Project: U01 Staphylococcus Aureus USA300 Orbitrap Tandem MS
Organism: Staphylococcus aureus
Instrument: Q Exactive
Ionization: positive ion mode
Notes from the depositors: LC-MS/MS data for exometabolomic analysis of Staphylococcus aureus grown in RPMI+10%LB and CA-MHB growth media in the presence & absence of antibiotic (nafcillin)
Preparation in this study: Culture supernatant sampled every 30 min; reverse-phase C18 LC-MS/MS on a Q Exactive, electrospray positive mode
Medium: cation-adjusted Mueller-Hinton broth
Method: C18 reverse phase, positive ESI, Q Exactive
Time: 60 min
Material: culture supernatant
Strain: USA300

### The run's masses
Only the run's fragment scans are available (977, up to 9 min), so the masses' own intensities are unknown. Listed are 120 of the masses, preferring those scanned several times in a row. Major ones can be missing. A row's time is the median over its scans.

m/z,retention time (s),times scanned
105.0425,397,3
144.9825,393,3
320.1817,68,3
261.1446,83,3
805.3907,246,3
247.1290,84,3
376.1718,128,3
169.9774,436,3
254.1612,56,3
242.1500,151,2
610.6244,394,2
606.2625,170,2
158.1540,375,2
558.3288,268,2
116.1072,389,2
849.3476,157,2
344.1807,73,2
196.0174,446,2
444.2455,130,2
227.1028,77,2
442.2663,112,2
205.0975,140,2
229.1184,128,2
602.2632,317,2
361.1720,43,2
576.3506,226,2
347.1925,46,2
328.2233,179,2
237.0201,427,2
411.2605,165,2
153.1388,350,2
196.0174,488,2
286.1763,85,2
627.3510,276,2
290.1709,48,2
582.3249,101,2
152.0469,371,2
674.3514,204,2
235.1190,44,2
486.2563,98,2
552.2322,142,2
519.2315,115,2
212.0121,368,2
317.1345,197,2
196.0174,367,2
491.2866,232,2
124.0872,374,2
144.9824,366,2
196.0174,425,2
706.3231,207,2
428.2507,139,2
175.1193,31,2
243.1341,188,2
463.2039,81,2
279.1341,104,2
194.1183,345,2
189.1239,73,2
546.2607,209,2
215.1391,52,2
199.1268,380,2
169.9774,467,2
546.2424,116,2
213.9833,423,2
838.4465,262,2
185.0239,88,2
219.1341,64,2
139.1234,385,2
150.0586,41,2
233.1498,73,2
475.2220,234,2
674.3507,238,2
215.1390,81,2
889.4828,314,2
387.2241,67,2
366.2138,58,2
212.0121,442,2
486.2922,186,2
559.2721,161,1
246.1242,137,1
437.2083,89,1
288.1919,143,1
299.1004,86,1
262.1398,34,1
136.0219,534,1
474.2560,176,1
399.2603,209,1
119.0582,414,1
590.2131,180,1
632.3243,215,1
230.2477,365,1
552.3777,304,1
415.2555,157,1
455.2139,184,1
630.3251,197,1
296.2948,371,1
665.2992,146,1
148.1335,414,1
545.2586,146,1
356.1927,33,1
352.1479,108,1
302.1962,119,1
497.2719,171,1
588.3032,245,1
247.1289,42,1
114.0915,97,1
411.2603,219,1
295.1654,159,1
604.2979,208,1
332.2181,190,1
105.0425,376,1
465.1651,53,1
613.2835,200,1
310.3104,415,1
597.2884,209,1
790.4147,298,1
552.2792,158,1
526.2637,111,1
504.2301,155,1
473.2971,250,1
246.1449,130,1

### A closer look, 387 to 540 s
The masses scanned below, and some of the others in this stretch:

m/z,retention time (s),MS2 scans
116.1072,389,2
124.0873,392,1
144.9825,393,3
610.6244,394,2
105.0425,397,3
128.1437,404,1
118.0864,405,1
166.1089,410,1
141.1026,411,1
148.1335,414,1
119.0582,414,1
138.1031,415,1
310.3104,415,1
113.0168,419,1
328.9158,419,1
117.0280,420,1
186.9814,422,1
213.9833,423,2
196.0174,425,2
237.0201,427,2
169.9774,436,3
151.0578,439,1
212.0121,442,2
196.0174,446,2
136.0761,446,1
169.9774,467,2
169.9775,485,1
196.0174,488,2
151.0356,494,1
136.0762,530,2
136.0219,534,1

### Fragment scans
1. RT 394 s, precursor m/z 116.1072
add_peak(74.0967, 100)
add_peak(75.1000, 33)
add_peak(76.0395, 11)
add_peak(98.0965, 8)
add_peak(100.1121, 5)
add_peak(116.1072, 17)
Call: Composition C6H14NO+; not identified further. (p = 1.00).
Peak formulas, by exact mass:
116.1072 = precursor
98.0965 = C6H12N+ (loss of H2O)
74.0967 = C4H12N+ (loss of C2H2O)

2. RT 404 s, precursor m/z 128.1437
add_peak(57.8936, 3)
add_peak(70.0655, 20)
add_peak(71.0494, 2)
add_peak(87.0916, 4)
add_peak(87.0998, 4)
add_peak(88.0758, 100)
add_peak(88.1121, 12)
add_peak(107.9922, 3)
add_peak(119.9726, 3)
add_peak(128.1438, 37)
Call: Small ions: 88.1121 C5H14N+, 70.0655 C4H8N+. Commonly read as 70.0655 (proline immonium), though other structures fit. No confident formula. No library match.

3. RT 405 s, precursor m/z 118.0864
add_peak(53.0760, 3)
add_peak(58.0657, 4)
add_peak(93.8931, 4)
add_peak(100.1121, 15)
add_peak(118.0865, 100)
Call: Composition C5H12NO2+; not identified further.

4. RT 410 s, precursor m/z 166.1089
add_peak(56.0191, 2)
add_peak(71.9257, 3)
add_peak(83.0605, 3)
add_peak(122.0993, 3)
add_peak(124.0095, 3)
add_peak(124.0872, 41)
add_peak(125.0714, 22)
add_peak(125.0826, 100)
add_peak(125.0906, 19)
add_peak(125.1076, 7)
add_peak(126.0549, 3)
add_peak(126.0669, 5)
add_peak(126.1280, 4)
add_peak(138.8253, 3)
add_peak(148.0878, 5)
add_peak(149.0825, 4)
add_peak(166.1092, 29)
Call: Best ion formula, uncertain: C7H12N5+. This spectrum alone may not be enough to confirm it. (p = 0.84).
Peak formulas, by exact mass:
166.1092 = precursor
149.0825 = C7H9N4+ (loss of NH3)
125.0826 = C5H9N4+ (loss of C2H3N)
124.0872 = C6H10N3+ (loss of CH2N2)

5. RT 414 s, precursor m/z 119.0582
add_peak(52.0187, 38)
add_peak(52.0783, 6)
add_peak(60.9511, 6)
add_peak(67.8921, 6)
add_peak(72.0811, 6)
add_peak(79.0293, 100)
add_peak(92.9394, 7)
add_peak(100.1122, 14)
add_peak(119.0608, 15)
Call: Small ions: 52.0187 C3H2N+. No confident formula. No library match.

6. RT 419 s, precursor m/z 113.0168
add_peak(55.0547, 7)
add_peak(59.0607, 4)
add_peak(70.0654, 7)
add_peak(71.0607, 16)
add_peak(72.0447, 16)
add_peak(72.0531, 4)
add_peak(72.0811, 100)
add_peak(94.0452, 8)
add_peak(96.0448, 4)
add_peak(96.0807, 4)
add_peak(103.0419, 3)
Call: No confident formula. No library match.

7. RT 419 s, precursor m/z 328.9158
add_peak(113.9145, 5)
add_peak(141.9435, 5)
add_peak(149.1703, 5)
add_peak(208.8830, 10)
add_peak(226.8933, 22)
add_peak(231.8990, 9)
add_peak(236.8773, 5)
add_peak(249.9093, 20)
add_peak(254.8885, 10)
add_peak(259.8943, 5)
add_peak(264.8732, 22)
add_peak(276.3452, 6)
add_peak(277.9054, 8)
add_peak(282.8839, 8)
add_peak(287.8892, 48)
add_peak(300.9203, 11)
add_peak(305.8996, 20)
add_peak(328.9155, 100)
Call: Likely inorganic or metal-containing ion. (p = 0.80)

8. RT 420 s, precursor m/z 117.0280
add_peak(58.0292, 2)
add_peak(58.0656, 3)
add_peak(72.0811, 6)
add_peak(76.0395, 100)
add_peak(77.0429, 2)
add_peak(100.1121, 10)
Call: No confident formula. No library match.

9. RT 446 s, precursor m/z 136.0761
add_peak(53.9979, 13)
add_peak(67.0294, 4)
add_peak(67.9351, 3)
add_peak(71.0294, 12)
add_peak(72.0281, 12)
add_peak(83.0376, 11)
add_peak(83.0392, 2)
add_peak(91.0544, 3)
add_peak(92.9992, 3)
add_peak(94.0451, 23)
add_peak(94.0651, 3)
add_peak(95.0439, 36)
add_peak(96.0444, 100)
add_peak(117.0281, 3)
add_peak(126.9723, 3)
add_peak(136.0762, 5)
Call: Composition C8H10NO+; not identified further. (p = 0.96).
Peak formulas, by exact mass:
136.0762 = precursor
96.0444 = C5H6NO+ (loss of C3H4)
53.9979 = C2NO+ (loss of C6H10)

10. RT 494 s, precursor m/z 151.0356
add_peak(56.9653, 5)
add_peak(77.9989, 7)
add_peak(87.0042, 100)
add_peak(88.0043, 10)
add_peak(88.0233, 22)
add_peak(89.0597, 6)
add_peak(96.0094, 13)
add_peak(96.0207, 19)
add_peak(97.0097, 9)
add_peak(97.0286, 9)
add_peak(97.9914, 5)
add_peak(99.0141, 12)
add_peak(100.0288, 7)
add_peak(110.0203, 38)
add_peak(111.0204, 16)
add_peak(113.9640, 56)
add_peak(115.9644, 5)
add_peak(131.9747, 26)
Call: Small ions: 97.0286 C5H5O2+. No confident formula. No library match.

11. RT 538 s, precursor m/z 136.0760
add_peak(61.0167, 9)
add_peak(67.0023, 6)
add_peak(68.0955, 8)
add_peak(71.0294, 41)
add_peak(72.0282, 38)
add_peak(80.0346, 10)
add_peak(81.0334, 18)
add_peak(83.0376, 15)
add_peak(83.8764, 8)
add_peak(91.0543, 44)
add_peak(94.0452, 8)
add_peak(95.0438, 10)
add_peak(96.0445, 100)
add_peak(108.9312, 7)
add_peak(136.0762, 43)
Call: Composition C8H10NO+; not identified further. (p = 0.99).
Peak formulas, by exact mass:
136.0762 = precursor
96.0445 = C5H6NO+ (loss of C3H4)
91.0543 = C7H7+ (loss of CH3NO)
81.0334 = C5H5O+ (loss of C3H5N)

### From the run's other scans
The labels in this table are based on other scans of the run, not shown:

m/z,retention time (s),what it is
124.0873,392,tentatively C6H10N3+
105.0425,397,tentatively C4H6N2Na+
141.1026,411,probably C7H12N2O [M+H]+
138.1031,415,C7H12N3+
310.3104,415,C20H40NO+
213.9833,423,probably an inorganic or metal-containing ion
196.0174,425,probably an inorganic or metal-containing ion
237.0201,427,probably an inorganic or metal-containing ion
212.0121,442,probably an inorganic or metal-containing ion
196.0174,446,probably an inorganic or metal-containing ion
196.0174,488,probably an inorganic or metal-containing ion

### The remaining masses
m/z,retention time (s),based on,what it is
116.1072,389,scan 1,C6H14NO+
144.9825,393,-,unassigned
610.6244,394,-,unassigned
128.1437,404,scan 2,unassigned
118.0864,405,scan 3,probably C5H12NO2+
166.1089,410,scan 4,tentatively C7H12N5+
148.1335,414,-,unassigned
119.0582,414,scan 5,unassigned
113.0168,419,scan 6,unassigned
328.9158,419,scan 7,probably an inorganic or metal-containing ion
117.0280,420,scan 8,unassigned
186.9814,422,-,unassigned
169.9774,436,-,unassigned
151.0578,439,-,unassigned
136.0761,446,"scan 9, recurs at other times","C8H10NO+ (perhaps background, or a peak's tail)"
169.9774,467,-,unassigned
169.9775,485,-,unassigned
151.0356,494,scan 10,unassigned
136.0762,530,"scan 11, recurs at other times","C8H10NO+ (perhaps background, or a peak's tail)"
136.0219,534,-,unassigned